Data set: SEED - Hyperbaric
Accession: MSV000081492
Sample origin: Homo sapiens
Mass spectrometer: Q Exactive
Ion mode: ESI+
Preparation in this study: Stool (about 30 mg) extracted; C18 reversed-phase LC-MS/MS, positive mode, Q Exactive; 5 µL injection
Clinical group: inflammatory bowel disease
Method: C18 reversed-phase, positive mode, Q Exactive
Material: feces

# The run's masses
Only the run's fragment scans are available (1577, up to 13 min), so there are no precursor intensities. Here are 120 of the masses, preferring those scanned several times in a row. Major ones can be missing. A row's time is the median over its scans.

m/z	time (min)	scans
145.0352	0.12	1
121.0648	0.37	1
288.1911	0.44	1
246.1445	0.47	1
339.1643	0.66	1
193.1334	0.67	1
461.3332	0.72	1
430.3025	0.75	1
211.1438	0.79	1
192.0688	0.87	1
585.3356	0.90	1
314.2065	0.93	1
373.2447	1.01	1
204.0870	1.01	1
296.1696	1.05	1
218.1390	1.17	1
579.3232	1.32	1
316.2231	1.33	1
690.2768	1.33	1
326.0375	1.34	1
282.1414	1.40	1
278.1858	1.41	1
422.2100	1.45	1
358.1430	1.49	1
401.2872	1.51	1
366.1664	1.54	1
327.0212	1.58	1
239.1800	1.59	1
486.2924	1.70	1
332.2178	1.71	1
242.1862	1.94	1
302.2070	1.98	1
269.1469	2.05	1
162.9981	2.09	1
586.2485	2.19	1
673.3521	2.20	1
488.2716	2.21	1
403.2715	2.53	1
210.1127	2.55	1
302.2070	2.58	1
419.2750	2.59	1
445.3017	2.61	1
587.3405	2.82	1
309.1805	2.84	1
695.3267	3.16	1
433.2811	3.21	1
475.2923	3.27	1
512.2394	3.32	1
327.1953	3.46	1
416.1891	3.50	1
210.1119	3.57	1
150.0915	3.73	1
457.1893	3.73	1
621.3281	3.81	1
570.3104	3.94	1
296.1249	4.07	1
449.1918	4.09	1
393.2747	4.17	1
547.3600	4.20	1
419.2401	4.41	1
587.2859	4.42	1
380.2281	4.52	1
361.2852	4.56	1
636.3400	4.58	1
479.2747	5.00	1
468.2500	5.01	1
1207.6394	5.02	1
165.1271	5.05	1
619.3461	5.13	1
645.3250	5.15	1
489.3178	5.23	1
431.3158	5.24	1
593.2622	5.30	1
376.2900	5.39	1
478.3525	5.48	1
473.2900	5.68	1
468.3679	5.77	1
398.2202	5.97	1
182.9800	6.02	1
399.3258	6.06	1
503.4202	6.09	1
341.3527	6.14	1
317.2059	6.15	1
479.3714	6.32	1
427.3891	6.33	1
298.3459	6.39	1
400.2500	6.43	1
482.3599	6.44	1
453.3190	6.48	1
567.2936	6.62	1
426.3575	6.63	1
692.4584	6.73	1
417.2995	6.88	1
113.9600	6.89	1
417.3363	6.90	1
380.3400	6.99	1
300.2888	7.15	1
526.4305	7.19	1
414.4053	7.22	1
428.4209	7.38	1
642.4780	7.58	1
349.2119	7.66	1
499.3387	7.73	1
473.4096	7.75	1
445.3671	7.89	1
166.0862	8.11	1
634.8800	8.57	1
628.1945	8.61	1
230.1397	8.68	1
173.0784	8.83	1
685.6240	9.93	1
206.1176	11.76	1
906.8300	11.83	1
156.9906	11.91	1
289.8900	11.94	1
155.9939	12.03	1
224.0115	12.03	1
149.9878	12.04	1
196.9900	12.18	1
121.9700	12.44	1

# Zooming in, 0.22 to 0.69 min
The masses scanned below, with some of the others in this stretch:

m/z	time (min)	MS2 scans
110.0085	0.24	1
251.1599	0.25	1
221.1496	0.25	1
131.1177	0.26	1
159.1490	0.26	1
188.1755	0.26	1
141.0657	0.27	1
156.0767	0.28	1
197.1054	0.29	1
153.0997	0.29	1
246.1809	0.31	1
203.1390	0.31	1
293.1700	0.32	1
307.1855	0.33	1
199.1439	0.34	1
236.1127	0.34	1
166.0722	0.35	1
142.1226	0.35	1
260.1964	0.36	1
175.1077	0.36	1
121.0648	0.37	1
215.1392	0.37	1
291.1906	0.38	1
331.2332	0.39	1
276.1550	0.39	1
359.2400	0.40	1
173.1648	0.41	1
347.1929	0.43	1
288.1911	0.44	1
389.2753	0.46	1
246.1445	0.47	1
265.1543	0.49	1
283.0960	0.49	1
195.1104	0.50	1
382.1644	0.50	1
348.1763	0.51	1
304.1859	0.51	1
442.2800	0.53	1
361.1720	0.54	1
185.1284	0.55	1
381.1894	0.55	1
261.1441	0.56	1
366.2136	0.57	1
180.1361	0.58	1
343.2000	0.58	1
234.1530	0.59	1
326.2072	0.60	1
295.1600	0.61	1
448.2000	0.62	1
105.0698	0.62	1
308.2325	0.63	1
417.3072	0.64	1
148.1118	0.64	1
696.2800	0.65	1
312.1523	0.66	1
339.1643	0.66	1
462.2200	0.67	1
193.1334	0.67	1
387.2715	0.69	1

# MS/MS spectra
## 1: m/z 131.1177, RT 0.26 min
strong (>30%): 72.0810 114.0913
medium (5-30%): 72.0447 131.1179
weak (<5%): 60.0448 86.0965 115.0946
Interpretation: Level 2: N-acetylputrescine | C6H14N2O | [M+H]+ | CC(=O)NCCCCN Isomers are not excluded. Belongs to Organic acids and derivatives / Carboximidic acids and derivatives.

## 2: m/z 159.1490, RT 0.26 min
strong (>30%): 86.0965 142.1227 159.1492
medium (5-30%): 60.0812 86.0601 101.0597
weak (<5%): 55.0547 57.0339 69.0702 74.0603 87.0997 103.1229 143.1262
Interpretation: Level 2: C3:0 Cadaverine | C8H18N2O | [M+H]+ | CCC(=O)NCCCCCN

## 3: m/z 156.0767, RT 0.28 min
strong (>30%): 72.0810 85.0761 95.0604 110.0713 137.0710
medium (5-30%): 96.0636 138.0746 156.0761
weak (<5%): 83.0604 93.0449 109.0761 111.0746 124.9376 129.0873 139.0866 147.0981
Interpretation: Neutral losses: CH2O2 to 110.0713. Likely histidine, NC(Cc1c[nH]cn1)C(=O)O (C6H9N3O2, [M+H]+). Confidence 0.80. Likely class: Carboxylic acids and derivatives.
Candidates for C6H9N3O2 [M+H]+, with the chance of each: histidine, NC(Cc1c[nH]cn1)C(=O)O, p=80%; other, p=20%

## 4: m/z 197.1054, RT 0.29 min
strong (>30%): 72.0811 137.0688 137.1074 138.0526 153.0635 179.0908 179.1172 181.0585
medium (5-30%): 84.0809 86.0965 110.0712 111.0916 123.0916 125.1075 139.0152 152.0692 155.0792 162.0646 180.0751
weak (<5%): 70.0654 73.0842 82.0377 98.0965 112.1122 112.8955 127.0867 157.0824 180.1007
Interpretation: Elutes with scan 2, and together they fit one molecule, C8H18N2O, as [M+H]+ there and [M+K]+ here. From this scan alone: Fragments with one fitting formula: 125.1075 C7H13N2+, 123.0916 C7H11N2+, 86.0965 C5H12N+, 72.0811 C4H10N+. Commonly read as 86.0965 (leucine or isoleucine immonium), though other structures fit.

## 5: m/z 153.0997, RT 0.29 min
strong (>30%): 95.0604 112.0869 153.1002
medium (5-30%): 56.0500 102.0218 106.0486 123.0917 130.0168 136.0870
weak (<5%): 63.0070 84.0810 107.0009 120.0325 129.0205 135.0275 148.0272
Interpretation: Appears at about the same time as scan 1, and together they fit one molecule, C6H14N2O, as [M+H]+ there and [M+Na]+ here. The ion is then C6H14N2NaO+.

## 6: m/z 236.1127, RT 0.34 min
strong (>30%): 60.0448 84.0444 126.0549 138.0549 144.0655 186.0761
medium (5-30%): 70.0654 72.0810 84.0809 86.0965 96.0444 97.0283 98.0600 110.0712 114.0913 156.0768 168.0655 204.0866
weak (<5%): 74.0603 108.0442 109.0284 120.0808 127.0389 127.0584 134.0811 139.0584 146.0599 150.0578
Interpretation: Neutral losses: CH4O to 204.0866. Tentatively Methyl 2-acetamido-2-deoxy-glucopyranoside, COC1OC(CO)C(O)C(O)C1NC(C)=O or a related isomer (C9H17NO6, [M+H]+). Confidence 0.68. Likely class: Organooxygen compounds.
Candidates for C9H17NO6 [M+H]+, with the chance of each: Methyl 2-acetamido-2-deoxy-glucopyranoside, COC1OC(CO)C(O)C(O)C1NC(C)=O, p=20%; COC1C(O)C(CO)OC(O)C1NC(C)=O, p=3%; other, p=77%

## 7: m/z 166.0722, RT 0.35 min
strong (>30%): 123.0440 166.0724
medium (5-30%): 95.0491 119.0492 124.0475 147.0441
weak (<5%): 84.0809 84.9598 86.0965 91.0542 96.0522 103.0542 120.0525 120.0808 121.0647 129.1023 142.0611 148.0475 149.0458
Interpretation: Ion formula probably C6H8N5O+.

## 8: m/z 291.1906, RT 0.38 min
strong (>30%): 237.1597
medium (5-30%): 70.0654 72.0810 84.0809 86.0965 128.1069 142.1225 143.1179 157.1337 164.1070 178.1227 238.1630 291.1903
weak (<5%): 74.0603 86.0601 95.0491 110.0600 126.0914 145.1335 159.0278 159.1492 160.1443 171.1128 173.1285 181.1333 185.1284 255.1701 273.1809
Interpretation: Neutral losses: 3 H2O to 237.1597. Fragment formulas: 237.1597 C13H21N2O2+, 86.0965 C5H12N+. Ion formula probably C13H27N2O5+. Confidence 0.51.
Candidates for C13H26N2O5 [M+H]+, with the chance of each: CCC(=O)NCCCCCNCC(=O)C(O)C(O)CO (in silico), p=13%; other, p=87%

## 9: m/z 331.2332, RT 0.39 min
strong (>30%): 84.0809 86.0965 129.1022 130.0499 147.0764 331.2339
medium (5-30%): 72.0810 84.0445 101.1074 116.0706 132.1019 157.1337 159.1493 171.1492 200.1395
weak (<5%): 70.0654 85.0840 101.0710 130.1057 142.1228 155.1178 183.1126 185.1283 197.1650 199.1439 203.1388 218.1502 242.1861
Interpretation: Assigned ions: 157.1337 C8H17N2O+, 147.0764 C5H11N2O3+, 130.0499 C5H8NO3+, 129.1022 C6H13N2O+, 86.0965 C5H12N+, 84.0809 C5H10N+. Tentatively Lys-Ala-Leu, CC(C)CC(NC(=O)C(C)NC(=O)C(N)CCCCN)C(=O)O or a related isomer (C15H30N4O4, [M+H]+). Confidence 0.52. Likely class: Polypeptides.

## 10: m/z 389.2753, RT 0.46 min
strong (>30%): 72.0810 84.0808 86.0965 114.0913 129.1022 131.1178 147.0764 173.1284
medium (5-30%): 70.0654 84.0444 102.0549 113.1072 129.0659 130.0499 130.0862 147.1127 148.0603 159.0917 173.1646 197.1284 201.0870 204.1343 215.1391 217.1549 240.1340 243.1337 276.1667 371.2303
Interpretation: Ranked ion formulas (unconfirmed): C18H37N4O5+, score 0.74. The first would be C18H36N4O5 as [M+H]+. If C18H37N4O5+: fragment formulas: 173.1284 C8H17N2O2+, 129.1022 C6H13N2O+, 86.0965 C5H12N+.

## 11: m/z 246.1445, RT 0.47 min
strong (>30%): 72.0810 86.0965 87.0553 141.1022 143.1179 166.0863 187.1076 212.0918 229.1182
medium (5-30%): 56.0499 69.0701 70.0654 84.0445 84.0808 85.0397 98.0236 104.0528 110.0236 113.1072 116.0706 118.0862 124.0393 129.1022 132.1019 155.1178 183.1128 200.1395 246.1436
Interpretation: Neutral losses: NH3 to 229.1182, CH2O2 to 200.1395. C10H20N3O4+; most likely C10H19N3O4 as [M+H]+. No structure assigned. Confidence 0.97. Likely class: Carboxylic acids and derivatives.
Candidates for C10H19N3O4 [M+H]+, with the chance of each: Asparaginyl-Isoleucine, CCC(C)C(NC(=O)C(N)CC(N)=O)C(=O)O, p=18%; Asn-Leu, CC(C)CC(NC(=O)C(N)CC(N)=O)C(=O)O, p=4%; other, p=78%

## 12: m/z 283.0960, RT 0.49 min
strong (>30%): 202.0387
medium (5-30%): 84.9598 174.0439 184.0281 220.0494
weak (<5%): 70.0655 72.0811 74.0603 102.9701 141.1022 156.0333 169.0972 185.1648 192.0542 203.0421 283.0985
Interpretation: Probably not a sample metabolite as such: calcium adduct ion, CaC11H19N2O4+. Confidence 0.77.

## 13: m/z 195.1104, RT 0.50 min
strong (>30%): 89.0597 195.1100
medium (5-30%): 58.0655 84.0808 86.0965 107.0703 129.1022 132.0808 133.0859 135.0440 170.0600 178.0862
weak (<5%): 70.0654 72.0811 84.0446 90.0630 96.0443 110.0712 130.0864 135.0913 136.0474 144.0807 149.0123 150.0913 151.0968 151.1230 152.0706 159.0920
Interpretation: C8H16N2NaO2+; most likely C8H16N2O2 as [M+Na]+. No structure assigned. This ion alone may not settle the call. Confidence 0.82.

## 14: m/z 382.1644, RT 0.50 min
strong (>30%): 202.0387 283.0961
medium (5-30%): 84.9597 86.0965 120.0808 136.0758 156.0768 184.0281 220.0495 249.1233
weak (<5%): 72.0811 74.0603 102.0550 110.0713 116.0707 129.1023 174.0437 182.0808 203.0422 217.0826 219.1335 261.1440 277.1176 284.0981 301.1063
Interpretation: Fragments with one fitting formula: 156.0768 C6H10N3O2+, 136.0758 C8H10NO+, 120.0808 C8H10N+, 86.0965 C5H12N+. Commonly read as 120.0808 (phenylalanine immonium), though other structures fit. Ranked ion formulas (unconfirmed): C14H28N3O7S+, score 0.11.

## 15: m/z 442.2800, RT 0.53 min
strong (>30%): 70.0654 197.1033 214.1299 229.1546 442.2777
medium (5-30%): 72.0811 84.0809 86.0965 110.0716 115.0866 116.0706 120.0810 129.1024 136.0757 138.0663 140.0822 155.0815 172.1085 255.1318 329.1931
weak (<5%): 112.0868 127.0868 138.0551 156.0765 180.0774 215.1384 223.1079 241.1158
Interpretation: Fragments with one fitting formula: 155.0815 C7H11N2O2+, 138.0663 C6H8N3O+, 120.0810 C8H10N+, 84.0809 C5H10N+, 70.0654 C4H8N+. Commonly read as 70.0654 (proline immonium), though other structures fit.

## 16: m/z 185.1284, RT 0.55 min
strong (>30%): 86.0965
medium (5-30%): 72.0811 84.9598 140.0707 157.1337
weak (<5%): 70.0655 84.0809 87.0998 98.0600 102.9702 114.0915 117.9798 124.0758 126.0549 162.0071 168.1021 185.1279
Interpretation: Neutral losses: CO to 157.1337, C2H7N to 140.0707. Ion formula probably C9H17N2O2+. Confidence 0.74.

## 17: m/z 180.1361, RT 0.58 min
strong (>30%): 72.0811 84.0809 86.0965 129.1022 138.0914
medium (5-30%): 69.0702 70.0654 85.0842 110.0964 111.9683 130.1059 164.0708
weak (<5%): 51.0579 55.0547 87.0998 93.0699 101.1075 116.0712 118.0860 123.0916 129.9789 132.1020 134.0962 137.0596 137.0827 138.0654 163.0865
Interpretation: Fragments with one fitting formula: 86.0965 C5H12N+, 84.0809 C5H10N+, 72.0811 C4H10N+, 70.0654 C4H8N+, 69.0702 C5H9+. Commonly read as 86.0965 (leucine or isoleucine immonium), 84.0809 (lysine or pipecolate immonium), though other structures fit.

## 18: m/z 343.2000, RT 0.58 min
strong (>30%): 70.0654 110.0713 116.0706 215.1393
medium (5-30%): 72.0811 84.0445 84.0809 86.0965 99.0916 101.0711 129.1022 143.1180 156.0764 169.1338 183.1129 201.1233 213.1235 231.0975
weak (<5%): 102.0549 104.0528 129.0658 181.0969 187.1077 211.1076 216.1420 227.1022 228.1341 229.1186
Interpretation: Fragments with one fitting formula: 116.0706 C5H10NO2+, 110.0713 C5H8N3+, 86.0965 C5H12N+, 72.0811 C4H10N+, 70.0654 C4H8N+. Commonly read as 110.0713 (histidine immonium), 86.0965 (leucine or isoleucine immonium), 70.0654 (proline immonium), though other structures fit.

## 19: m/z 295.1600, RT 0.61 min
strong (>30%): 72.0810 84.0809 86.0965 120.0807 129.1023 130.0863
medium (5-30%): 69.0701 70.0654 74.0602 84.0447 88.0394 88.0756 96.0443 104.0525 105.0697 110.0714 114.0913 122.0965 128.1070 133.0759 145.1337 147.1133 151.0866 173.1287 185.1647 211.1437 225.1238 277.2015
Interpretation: Fragments with one fitting formula: 130.0863 C6H12NO2+, 129.1023 C6H13N2O+, 86.0965 C5H12N+, 84.0809 C5H10N+, 72.0810 C4H10N+. Commonly read as 86.0965 (leucine or isoleucine immonium), 84.0809 (lysine or pipecolate immonium), though other structures fit.

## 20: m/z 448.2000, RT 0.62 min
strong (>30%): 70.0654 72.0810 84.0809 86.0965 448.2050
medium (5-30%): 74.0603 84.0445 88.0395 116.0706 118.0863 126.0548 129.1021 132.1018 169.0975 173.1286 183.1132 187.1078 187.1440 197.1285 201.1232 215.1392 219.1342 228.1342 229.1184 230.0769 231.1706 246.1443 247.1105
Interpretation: Fragments with one fitting formula: 129.1021 C6H13N2O+, 86.0965 C5H12N+, 84.0809 C5H10N+, 72.0810 C4H10N+, 70.0654 C4H8N+. Commonly read as 86.0965 (leucine or isoleucine immonium), 84.0809 (lysine or pipecolate immonium), 70.0654 (proline immonium), though other structures fit.

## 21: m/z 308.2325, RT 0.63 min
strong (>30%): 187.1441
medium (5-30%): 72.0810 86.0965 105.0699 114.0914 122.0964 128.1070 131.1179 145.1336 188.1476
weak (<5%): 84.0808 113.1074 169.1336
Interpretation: Fragments with one fitting formula: 145.1336 C7H17N2O+, 131.1179 C6H15N2O+, 128.1070 C7H14NO+, 114.0914 C6H12NO+, 86.0965 C5H12N+. Commonly read as 86.0965 (leucine or isoleucine immonium), though other structures fit. Ranked ion formulas (unconfirmed): C17H30N3O2+, score 0.75.

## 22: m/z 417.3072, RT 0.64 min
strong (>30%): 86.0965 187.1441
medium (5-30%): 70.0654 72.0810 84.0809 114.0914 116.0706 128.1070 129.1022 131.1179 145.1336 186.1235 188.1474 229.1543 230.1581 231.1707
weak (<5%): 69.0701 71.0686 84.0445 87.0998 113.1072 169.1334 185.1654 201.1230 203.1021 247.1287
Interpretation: Ranked ion formulas (unconfirmed): C20H41N4O5+, score 0.53. The first would be C20H40N4O5 as [M+H]+. If C20H41N4O5+: fragment formulas: 187.1441 C9H19N2O2+, 145.1336 C7H17N2O+, 86.0965 C5H12N+.

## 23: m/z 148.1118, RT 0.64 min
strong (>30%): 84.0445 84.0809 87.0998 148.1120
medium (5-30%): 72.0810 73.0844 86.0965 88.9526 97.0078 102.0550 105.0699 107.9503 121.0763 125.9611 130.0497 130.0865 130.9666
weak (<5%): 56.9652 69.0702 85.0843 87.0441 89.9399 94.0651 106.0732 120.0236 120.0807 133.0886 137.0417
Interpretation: The ion is C10H14N+. Possibly formed in the source.

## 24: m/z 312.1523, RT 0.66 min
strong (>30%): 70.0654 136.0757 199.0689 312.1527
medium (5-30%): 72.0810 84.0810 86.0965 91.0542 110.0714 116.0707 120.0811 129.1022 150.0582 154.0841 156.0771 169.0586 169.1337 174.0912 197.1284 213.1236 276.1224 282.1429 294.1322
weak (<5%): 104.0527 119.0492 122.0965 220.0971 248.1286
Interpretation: C12H23N3NaO5+; most likely C12H23N3O5 as [M+Na]+. No structure assigned. A better scan would help confirm this. Confidence 0.90.

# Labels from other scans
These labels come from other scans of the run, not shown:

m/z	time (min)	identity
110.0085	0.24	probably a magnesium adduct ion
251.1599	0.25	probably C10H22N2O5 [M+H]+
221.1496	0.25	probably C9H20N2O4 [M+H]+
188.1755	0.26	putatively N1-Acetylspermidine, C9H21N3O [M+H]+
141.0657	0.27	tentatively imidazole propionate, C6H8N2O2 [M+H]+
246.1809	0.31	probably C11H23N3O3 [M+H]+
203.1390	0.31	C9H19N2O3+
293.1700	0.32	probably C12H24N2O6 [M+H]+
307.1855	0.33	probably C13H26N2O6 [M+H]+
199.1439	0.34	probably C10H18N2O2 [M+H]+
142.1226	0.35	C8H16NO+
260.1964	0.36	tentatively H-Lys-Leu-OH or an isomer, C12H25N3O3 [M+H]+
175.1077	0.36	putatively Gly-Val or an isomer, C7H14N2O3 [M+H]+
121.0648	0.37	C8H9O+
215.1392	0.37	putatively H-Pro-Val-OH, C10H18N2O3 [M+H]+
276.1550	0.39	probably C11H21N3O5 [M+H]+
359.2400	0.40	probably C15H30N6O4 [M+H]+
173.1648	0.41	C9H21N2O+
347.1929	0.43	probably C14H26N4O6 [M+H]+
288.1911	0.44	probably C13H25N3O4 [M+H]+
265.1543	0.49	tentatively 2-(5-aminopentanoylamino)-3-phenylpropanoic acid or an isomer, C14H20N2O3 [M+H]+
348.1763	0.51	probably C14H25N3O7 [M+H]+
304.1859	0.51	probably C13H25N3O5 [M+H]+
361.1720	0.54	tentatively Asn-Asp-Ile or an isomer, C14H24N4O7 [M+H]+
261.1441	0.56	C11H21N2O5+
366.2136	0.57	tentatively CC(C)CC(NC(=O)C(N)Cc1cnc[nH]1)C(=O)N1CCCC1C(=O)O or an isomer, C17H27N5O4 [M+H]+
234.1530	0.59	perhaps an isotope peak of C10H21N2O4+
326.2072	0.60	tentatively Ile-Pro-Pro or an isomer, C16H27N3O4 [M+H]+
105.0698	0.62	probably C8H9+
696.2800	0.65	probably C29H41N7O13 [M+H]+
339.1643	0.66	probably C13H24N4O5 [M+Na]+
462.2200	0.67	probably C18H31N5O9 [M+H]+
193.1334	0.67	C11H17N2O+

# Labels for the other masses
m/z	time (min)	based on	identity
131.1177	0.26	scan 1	putatively N-acetylputrescine, C6H14N2O [M+H]+
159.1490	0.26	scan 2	putatively C3:0 Cadaverine, C8H18N2O [M+H]+
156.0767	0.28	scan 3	likely histidine, C6H9N3O2 [M+H]+
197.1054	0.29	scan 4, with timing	probably [M+K]+ of the molecule that gives 159.1490 (putatively C3:0 Cadaverine)
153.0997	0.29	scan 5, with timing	probably [M+Na]+ of the molecule that gives 131.1177 (putatively N-acetylputrescine)
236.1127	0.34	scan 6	tentatively Methyl 2-acetamido-2-deoxy-glucopyranoside or an isomer, C9H17NO6 [M+H]+
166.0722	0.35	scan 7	tentatively C6H8N5O+
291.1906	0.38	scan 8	tentatively C13H27N2O5+
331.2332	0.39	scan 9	tentatively Lys-Ala-Leu or an isomer, C15H30N4O4 [M+H]+
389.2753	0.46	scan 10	unlabelled
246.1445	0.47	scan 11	probably C10H19N3O4 [M+H]+
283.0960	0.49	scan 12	probably a calcium adduct ion
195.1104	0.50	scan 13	probably C8H16N2O2 [M+Na]+
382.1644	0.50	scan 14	unlabelled
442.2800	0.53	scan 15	unlabelled
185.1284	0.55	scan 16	tentatively C9H17N2O2+
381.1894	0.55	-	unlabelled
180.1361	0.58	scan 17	unlabelled
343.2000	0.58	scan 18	unlabelled
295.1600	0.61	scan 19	unlabelled
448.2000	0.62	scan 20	unlabelled
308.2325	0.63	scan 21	unlabelled
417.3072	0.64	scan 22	unlabelled
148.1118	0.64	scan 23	probably C10H14N+
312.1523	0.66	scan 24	probably C12H23N3O5 [M+Na]+
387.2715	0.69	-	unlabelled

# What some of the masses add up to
- At 0.26 min, 2 masses probably come from one molecule, putatively N-acetylputrescine (C6H14N2O): 131.1177 [M+H]+ and 153.0997 [M+Na]+.
- At 0.26 min, 2 masses probably come from one molecule, putatively C3:0 Cadaverine (C8H18N2O): 159.1490 [M+H]+ and 197.1054 [M+K]+.